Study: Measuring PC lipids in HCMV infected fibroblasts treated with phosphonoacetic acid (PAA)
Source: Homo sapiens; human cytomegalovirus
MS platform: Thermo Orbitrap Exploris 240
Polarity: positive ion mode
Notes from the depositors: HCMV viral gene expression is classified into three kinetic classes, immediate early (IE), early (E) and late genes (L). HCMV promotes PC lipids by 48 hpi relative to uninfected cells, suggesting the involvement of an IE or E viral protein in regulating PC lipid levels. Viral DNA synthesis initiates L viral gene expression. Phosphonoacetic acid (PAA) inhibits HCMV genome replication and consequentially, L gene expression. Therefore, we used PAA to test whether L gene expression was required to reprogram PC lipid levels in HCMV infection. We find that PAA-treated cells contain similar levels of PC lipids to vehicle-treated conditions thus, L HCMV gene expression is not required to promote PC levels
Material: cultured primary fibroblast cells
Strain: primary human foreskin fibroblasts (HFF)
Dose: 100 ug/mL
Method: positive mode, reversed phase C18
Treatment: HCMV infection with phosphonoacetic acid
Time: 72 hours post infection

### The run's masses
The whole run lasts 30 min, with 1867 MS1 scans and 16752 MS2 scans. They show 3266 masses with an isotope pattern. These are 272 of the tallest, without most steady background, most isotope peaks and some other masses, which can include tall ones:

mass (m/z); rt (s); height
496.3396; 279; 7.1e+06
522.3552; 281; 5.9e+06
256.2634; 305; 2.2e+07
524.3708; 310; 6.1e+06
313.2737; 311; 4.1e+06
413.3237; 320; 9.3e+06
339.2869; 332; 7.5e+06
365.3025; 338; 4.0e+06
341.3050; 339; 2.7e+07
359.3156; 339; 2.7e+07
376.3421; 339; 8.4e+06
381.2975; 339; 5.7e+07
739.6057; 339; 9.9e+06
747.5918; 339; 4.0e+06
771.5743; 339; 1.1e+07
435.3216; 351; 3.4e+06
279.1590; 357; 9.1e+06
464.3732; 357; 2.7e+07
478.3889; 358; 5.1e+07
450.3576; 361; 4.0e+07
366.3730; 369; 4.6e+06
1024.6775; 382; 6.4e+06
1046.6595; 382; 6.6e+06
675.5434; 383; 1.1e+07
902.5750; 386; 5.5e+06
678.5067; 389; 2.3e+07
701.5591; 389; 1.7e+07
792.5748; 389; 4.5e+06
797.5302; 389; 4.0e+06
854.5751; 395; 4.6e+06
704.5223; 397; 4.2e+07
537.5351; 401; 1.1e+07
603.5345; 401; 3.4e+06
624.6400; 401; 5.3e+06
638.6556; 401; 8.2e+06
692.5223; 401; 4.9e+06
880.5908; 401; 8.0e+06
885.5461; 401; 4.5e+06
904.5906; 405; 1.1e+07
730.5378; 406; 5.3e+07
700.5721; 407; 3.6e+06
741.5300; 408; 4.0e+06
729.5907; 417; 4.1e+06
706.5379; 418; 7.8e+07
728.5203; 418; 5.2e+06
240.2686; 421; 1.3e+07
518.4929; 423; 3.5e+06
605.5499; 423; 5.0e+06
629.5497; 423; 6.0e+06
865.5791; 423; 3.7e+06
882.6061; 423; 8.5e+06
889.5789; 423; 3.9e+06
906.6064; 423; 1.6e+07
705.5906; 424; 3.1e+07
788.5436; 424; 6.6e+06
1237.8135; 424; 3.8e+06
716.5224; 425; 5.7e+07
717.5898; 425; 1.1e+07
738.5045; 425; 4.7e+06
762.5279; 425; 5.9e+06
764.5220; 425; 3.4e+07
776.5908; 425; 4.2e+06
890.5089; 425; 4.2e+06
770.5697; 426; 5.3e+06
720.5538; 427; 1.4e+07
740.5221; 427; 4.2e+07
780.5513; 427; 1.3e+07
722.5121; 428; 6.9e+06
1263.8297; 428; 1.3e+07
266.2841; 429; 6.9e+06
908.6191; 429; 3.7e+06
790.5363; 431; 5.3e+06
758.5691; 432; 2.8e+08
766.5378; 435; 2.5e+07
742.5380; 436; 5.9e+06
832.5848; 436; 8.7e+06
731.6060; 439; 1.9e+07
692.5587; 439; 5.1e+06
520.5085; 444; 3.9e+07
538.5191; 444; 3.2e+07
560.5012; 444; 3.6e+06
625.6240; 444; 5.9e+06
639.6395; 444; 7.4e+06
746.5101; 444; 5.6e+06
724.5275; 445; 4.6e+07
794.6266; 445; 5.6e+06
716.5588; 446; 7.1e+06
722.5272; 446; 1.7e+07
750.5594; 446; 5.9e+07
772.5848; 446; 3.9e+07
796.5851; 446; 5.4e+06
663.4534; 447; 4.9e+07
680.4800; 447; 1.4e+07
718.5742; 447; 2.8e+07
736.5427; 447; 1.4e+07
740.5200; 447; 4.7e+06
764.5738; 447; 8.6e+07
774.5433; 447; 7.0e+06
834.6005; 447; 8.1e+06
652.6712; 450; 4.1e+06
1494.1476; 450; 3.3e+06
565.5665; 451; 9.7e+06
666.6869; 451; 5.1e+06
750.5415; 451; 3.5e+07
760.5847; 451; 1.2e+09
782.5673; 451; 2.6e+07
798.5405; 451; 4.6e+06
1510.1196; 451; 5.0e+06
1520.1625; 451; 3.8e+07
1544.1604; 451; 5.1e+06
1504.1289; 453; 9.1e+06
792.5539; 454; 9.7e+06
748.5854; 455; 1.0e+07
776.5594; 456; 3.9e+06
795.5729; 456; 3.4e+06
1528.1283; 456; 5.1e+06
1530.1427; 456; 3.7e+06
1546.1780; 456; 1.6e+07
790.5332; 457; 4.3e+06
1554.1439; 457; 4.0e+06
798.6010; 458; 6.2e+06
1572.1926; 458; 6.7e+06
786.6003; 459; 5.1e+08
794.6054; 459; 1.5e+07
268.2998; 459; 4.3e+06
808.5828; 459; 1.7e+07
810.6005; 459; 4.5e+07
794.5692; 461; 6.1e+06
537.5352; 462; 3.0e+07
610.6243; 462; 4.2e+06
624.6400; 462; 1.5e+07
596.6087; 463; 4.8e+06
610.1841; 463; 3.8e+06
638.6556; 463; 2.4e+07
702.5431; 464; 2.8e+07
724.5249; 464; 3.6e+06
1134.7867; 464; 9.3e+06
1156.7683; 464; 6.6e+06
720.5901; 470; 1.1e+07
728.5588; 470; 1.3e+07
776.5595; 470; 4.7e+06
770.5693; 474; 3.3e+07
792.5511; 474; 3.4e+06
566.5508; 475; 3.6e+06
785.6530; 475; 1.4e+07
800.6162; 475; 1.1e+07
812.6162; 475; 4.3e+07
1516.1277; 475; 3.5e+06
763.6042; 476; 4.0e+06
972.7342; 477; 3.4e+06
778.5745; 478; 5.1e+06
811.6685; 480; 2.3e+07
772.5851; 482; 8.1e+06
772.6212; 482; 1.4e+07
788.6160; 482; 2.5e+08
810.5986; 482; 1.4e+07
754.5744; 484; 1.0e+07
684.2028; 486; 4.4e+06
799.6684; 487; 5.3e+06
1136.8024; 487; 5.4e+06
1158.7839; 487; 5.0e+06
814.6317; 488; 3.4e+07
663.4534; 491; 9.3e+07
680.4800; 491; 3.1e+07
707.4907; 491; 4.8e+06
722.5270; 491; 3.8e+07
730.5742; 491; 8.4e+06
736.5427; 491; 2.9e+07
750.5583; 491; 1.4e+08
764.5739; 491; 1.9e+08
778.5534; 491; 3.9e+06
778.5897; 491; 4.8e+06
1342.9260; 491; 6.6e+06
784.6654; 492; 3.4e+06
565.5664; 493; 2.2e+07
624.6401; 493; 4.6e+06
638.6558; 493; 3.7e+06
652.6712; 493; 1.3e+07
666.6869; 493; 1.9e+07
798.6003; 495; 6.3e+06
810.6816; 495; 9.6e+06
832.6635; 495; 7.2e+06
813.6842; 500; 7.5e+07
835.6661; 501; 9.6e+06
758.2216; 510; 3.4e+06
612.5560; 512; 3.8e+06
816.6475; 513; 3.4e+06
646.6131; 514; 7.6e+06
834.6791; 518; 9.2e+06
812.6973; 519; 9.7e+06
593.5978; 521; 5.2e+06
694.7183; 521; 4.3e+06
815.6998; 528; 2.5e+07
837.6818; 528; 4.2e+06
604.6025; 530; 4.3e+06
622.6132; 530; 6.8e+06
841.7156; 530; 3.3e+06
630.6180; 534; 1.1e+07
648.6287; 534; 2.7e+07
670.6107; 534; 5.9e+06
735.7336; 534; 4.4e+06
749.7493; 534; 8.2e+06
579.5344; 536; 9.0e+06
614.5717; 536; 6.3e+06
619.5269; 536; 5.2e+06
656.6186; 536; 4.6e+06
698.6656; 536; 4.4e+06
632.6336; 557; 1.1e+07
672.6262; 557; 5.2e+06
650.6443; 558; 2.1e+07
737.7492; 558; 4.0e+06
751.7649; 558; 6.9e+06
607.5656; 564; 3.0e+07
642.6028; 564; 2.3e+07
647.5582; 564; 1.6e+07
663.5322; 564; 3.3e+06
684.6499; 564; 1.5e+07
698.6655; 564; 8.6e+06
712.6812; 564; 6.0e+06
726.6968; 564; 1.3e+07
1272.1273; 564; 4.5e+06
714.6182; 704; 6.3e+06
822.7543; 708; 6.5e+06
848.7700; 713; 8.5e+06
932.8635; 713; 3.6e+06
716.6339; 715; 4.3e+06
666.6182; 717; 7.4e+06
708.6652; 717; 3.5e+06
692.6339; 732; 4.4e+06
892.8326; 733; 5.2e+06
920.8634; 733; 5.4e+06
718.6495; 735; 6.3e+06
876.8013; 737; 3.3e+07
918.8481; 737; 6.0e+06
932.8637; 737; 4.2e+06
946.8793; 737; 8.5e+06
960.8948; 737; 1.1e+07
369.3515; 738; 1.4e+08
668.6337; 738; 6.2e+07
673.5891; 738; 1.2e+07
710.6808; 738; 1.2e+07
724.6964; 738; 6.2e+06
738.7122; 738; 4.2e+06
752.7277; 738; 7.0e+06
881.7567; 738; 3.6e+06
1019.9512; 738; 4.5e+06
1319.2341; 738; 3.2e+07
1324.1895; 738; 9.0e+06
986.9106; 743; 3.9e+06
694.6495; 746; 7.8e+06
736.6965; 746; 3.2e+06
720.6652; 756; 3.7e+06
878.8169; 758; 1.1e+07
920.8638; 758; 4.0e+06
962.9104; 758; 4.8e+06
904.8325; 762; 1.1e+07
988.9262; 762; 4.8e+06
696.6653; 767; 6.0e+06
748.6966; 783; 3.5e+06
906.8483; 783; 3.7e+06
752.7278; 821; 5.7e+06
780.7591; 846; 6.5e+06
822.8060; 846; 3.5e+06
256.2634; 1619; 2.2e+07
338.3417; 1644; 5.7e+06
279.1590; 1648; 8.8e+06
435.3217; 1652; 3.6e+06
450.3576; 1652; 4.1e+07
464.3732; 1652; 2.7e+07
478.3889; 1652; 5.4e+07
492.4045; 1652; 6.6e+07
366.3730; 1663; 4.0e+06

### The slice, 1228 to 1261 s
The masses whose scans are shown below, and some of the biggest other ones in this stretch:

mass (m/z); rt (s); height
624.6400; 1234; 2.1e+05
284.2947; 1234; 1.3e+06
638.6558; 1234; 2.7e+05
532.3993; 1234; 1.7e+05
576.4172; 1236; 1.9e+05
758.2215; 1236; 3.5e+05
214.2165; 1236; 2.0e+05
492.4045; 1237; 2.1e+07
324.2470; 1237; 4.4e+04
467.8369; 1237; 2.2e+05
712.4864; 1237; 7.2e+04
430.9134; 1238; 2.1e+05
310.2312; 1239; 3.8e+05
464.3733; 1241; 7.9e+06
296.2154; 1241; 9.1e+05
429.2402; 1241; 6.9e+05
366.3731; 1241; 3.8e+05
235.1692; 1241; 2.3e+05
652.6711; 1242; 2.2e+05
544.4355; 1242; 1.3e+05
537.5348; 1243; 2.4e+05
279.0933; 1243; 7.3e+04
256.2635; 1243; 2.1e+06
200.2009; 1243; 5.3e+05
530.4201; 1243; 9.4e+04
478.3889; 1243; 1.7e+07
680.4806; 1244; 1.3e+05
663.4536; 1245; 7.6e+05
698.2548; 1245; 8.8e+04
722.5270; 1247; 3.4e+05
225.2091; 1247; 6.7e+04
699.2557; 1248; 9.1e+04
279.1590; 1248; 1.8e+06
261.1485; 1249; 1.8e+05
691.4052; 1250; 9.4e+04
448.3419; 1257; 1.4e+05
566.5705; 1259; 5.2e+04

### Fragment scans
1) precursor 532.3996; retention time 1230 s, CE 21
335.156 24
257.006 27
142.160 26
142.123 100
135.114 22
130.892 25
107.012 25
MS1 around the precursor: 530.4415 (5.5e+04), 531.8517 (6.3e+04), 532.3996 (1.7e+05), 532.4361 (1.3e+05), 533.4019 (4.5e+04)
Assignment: Tentative composition C32H54NO5+. A better scan would help confirm this. The spectrum may be mixed.
Peak assignments: 142.123 C8H16NO+

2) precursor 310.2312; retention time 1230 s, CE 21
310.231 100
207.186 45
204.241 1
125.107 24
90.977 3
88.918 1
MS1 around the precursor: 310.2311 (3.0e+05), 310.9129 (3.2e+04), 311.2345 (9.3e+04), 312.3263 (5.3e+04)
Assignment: Tentative composition C17H32N3S+.
Peak assignments: 310.231 C17H32N3S+ (precursor); 207.186 C13H23N2+; 125.107 C7H13N2+
Possible structures for C17H31N3S [M+H]+ (probability): 46% N,N'-dicyclohexylthiomorpholine-4-carboximidamide, C1CCC(N=C(NC2CCCCC2)N2CCSCC2)CC1; 54% not listed

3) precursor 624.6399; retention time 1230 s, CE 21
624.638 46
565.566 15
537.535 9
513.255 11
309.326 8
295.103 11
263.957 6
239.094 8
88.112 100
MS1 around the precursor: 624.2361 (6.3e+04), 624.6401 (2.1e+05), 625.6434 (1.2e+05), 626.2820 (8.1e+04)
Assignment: Precursor loses C3H9N to 565.566. Ranked ion formulas (unconfirmed): C39H82N3O2+, score 0.36. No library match.

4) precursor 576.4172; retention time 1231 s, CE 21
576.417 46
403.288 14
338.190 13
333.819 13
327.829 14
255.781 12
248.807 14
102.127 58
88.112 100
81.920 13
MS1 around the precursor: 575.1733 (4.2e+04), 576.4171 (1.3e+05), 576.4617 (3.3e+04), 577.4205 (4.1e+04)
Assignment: No confident formula. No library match.

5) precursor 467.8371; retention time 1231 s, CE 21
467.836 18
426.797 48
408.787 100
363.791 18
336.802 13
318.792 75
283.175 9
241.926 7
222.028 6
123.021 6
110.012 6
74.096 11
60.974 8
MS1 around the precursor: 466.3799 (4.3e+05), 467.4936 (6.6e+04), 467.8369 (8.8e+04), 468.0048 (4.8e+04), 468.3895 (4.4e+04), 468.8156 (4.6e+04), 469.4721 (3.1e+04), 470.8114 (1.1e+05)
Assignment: Likely inorganic or metal-containing ion. The spectrum may be mixed.

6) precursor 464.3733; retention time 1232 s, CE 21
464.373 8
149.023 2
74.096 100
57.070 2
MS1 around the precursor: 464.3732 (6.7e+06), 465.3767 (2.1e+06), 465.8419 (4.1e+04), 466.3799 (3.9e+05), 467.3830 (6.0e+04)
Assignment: Tentative composition C28H50NO4+.
Peak assignments: 464.373 C28H50NO4+ (precursor); 74.096 C4H12N+

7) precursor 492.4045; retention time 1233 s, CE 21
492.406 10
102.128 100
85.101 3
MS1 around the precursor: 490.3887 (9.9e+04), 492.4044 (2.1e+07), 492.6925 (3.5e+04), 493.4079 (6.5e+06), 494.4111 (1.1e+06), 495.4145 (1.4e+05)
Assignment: Tentative composition C30H54NO4+. A better scan would help confirm this.

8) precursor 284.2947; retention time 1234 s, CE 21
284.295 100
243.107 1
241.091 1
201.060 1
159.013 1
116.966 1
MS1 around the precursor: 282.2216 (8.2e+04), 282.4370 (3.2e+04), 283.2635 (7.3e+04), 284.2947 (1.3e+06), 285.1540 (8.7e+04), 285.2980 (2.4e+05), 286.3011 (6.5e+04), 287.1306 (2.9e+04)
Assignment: Composition C18H38NO+; not identified further. May be an in-source fragment.

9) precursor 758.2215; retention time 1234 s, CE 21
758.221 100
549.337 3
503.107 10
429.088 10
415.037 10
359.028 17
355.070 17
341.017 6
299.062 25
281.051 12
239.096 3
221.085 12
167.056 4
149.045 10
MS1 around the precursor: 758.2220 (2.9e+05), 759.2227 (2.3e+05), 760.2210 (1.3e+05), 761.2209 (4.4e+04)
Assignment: No confident formula. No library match.

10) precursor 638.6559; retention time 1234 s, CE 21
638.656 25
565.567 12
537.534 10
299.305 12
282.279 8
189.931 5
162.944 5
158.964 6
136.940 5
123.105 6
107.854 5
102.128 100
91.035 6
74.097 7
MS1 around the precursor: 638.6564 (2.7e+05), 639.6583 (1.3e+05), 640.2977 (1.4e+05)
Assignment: Ranked ion formulas (unconfirmed): C40H84N3O2+, score 0.56. Assuming C40H84N3O2+: peaks explained: 565.567 C36H73N2O2+, 537.534 C34H69N2O2+, 299.305 C18H39N2O+, 282.279 C18H36NO+, 102.128 C6H16N+, 74.097 C4H12N+. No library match.

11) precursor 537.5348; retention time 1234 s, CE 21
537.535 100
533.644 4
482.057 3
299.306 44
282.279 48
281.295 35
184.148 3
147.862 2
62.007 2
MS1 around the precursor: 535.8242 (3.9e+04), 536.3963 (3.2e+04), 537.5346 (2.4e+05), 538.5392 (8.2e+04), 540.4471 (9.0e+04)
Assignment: Likely N-[2-(hexadecanoylamino)ethyl]hexadecanamide, CCCCCCCCCCCCCCCC(=O)NCCNC(=O)CCCCCCCCCCCCCCC or a close isomer (C34H68N2O2, [M+H]+).
Peak assignments: 537.535 C34H69N2O2+ (precursor); 299.306 C18H39N2O+; 282.279 C18H36NO+; 281.295 C18H37N2+

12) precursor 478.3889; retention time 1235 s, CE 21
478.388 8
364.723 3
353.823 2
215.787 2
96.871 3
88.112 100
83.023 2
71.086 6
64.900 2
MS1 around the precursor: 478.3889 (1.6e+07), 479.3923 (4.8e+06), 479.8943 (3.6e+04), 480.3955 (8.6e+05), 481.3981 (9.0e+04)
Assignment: Tentative composition C29H52NO4+. Class: Steroids and steroid derivatives.
Peak assignments: 478.388 C29H52NO4+ (precursor); 88.112 C5H14N+; 71.086 C5H11+

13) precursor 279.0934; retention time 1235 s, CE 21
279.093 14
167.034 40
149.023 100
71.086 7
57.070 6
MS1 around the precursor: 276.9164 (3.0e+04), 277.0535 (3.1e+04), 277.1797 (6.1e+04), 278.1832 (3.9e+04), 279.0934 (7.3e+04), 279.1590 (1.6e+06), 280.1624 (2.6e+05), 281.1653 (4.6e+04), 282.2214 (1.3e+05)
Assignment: No confident formula. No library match. The spectrum may be mixed.

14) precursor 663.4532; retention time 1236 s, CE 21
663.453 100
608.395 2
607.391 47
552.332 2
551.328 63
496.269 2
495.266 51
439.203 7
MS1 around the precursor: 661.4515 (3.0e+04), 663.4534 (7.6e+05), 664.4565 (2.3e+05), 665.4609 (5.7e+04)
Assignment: [M+H]+ of C42H63O4P, probably Tris(2,4-di-tert-butylphenyl)phosphate, CC(C)(C)c1ccc(OP(=O)(Oc2ccc(C(C)(C)C)cc2C(C)(C)C)Oc2ccc(C(C)(C)C)cc2C(C)(C)C)c(C(C)(C)C)c1.
Peak assignments: 663.453 C42H64O4P+ (precursor); 607.391 C38H56O4P+ (loss of C4H8); 551.328 C34H48O4P+; 495.266 C30H40O4P+; 439.203 C26H32O4P+
Possible structures for C42H63O4P [M+H]+ (probability): 81% Tris(2,4-di-tert-butylphenyl)phosphate, CC(C)(C)c1ccc(OP(=O)(Oc2ccc(C(C)(C)C)cc2C(C)(C)C)Oc2ccc(C(C)(C)C)cc2C(C)(C)C)c(C(C)(C)C)c1; 19% not listed

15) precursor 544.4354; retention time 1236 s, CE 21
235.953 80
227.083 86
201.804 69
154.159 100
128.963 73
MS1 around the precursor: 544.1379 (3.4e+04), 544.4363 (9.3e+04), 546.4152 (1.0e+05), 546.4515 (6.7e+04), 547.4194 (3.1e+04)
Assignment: Tentative composition C34H58NO4+.

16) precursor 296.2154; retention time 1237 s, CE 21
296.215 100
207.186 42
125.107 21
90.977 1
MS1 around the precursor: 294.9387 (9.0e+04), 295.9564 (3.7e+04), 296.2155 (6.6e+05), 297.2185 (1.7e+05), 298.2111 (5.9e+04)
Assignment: Ranked ion formulas (unconfirmed): C16H30N3S+, score 0.87. Assuming C16H30N3S+: peaks explained: 207.186 C13H23N2+, 125.107 C7H13N2+. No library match.

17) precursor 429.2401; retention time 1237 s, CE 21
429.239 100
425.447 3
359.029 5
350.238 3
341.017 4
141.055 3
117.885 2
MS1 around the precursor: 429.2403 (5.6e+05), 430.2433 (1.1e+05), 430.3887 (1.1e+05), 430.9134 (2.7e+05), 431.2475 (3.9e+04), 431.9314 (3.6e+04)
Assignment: Likely siloxane background ion. A better scan would help confirm this.

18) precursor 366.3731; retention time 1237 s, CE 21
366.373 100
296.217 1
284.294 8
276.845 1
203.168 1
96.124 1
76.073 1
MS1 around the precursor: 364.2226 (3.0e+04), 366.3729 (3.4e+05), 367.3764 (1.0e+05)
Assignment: Tentative composition C24H48NO+.
Peak assignments: 366.373 C24H48NO+ (precursor); 284.294 C18H38NO+ (loss of C6H10)
Possible structures for C24H47NO [M+H]+ (probability): 14% N-cyclohexyloctadecanamide, CCCCCCCCCCCCCCCCCC(=O)NC1CCCCC1; 86% not listed

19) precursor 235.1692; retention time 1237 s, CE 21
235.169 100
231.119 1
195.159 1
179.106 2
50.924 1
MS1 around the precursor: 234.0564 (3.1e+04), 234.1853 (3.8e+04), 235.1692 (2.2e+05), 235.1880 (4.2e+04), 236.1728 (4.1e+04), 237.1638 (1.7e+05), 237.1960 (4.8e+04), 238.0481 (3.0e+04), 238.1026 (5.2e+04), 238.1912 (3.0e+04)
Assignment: Tentative composition C15H23O2+.

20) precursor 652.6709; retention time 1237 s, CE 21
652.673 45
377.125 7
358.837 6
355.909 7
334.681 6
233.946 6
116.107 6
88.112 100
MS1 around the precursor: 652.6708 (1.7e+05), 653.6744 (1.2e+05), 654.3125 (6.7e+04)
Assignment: No confident formula. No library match.

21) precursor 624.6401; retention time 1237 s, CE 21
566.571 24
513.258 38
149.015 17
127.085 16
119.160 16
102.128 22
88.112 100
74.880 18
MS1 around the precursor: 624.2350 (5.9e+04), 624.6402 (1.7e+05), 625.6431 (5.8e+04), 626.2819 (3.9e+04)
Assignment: No confident formula. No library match.

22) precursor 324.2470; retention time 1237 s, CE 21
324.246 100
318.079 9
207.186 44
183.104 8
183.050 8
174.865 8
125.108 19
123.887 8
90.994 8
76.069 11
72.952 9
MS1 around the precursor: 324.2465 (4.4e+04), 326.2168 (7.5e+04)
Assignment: Ranked ion formulas (unconfirmed): C18H34N3S+, score 0.12. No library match.

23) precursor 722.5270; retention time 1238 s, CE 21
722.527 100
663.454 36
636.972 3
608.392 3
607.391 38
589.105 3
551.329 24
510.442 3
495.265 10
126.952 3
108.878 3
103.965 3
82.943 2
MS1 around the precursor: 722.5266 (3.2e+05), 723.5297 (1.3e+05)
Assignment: Precursor loses C3H9N to 663.454. Ranked ion formulas (unconfirmed): C45H73NO4P+, score 0.50. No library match.

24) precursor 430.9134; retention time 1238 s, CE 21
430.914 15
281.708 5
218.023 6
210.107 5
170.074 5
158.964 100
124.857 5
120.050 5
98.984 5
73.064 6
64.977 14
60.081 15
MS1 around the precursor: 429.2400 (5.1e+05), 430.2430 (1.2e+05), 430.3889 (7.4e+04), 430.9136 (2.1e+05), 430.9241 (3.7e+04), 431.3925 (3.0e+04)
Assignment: Likely salt cluster ion. A better scan would help confirm this. The spectrum may be mixed.

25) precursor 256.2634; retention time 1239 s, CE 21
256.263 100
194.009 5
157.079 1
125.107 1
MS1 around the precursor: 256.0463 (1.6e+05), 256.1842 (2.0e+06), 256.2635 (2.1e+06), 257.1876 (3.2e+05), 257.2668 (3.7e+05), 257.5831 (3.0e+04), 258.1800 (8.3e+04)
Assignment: Composition C16H34NO+; not identified further. May be an in-source fragment. The spectrum may be mixed.

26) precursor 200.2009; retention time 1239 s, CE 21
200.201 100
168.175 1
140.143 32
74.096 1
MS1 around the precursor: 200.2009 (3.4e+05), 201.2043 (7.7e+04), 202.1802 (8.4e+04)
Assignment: Likely formula C12H25NO ([M+H]+, ion C12H26NO+).
Peak assignments: 200.201 C12H26NO+ (precursor); 140.143 C9H18N+ (loss of C3H8O)

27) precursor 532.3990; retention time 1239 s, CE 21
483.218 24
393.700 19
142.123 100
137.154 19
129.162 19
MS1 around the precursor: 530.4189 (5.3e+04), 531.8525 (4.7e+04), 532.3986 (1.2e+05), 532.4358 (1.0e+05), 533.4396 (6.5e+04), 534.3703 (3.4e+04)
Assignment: Tentative composition C32H54NO5+. A better scan would help confirm this. The spectrum may be mixed.
Peak assignments: 142.123 C8H16NO+

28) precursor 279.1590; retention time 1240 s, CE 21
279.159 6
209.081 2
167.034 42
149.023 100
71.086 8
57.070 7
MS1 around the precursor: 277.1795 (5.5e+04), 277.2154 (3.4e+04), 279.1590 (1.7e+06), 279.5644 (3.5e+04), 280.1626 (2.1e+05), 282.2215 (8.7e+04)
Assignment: Tentatively MEHP, CCCCC(CC)COC(=O)c1ccccc1C(=O)O (C16H22O4, [M+H]+).
Peak assignments: 279.159 C16H23O4+ (precursor); 167.034 C8H7O4+; 149.023 C8H5O3+; 71.086 C5H11+; 57.070 C4H9+
Possible structures for C16H22O4 [M+H]+ (probability): 67% MEHP, CCCCC(CC)COC(=O)c1ccccc1C(=O)O; 4% Octyl hydrogen phthalate, CCCCCCCCOC(=O)c1ccccc1C(=O)O; 29% not listed

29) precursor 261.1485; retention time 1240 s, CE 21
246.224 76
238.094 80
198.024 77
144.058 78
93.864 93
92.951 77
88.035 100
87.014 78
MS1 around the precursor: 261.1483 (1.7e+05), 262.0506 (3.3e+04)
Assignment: Composition C16H21O3+; not identified further. This ion alone may not settle the call. Some main peaks are unassigned, so the spectrum may be mixed.

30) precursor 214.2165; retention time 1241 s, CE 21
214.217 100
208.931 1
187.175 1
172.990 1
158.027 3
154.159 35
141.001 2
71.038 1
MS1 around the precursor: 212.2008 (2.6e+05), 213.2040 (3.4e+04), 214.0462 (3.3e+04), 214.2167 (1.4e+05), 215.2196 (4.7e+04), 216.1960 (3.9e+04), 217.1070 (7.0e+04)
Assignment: No confident formula. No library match.

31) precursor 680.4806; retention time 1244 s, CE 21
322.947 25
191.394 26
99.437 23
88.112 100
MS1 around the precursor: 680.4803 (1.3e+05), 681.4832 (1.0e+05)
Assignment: Composition C42H67NO4P+; not identified further. This ion alone may not settle the call.

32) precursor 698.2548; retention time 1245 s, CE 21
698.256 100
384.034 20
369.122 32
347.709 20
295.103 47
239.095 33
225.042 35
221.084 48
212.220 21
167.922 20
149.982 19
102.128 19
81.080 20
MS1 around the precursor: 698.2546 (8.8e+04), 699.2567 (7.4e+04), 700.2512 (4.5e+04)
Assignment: Likely siloxane background ion. A better scan would help confirm this.

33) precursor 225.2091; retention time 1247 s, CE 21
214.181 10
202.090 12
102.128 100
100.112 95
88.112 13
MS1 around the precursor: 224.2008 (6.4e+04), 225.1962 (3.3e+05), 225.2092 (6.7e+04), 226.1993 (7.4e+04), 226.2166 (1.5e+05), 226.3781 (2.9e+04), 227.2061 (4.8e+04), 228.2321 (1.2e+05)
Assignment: No confident formula. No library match. The spectrum may be mixed.

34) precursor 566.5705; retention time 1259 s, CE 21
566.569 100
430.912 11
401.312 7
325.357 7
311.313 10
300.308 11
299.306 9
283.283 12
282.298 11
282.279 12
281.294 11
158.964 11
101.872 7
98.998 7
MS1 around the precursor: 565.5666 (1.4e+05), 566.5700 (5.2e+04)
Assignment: Composition C36H73N2O2+; not identified further. What was isolated is the M+1 isotope of that ion.

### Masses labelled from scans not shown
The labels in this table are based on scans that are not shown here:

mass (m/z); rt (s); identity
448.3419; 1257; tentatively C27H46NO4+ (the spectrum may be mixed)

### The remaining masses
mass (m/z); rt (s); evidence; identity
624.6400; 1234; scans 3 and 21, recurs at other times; unassigned (perhaps background, or a peak's tail)
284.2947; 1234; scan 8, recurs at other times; probably C18H38NO+ (perhaps background, or a peak's tail)
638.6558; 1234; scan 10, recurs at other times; unassigned (perhaps background, or a peak's tail)
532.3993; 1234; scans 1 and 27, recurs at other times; tentatively C32H54NO5+ (the spectrum may be mixed) (perhaps background, or a peak's tail)
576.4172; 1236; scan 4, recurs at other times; unassigned (perhaps background, or a peak's tail)
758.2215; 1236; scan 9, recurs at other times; unassigned (perhaps background, or a peak's tail)
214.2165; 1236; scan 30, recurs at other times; unassigned (perhaps background, or a peak's tail)
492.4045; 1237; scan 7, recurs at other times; tentatively C30H54NO4+ (perhaps background, or a peak's tail)
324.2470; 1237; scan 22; unassigned
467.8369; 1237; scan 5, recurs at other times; probably an inorganic or metal-containing ion (perhaps background, or a peak's tail)
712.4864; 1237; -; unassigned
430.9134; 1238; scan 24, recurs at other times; probably a salt cluster ion (perhaps background, or a peak's tail)
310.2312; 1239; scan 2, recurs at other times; tentatively C17H32N3S+ (perhaps background, or a peak's tail)
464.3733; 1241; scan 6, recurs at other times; tentatively C28H50NO4+ (perhaps background, or a peak's tail)
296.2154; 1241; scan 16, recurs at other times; unassigned (perhaps background, or a peak's tail)
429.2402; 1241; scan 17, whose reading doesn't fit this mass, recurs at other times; unassigned (perhaps background, or a peak's tail)
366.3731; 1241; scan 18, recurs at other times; tentatively C24H48NO+ (perhaps background, or a peak's tail)
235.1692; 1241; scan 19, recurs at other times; tentatively C15H23O2+ (perhaps background, or a peak's tail)
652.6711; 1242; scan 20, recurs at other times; unassigned (perhaps background, or a peak's tail)
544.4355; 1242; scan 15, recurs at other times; tentatively C34H58NO4+ (perhaps background, or a peak's tail)
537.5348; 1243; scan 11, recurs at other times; likely N-[2-(hexadecanoylamino)ethyl]hexadecanamide or an isomer, C34H68N2O2 [M+H]+, usually a lab contaminant (perhaps background, or a peak's tail)
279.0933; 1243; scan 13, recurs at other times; unassigned (perhaps background, or a peak's tail)
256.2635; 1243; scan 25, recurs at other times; probably C16H34NO+ (the spectrum may be mixed) (perhaps background, or a peak's tail)
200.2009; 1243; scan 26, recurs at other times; probably C12H25NO [M+H]+ (perhaps background, or a peak's tail)
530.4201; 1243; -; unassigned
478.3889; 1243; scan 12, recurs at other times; tentatively C29H52NO4+ (perhaps background, or a peak's tail)
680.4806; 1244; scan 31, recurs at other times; probably C42H67NO4P+ (perhaps background, or a peak's tail)
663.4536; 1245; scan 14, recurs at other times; likely Tris(2,4-di-tert-butylphenyl)phosphate, C42H63O4P [M+H]+, usually a lab contaminant (perhaps background, or a peak's tail)
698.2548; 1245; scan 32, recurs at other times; probably a siloxane background ion (perhaps background, or a peak's tail)
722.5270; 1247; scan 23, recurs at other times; unassigned (perhaps background, or a peak's tail)
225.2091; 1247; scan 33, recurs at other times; unassigned (perhaps background, or a peak's tail)
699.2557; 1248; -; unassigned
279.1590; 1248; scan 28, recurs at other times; tentatively MEHP, C16H22O4 [M+H]+, usually a lab contaminant (perhaps background, or a peak's tail)
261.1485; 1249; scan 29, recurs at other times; probably C16H21O3+ (the spectrum may be mixed) (perhaps background, or a peak's tail)
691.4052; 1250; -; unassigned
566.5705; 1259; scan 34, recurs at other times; perhaps an isotope peak of C36H73N2O2+ (perhaps background, or a peak's tail)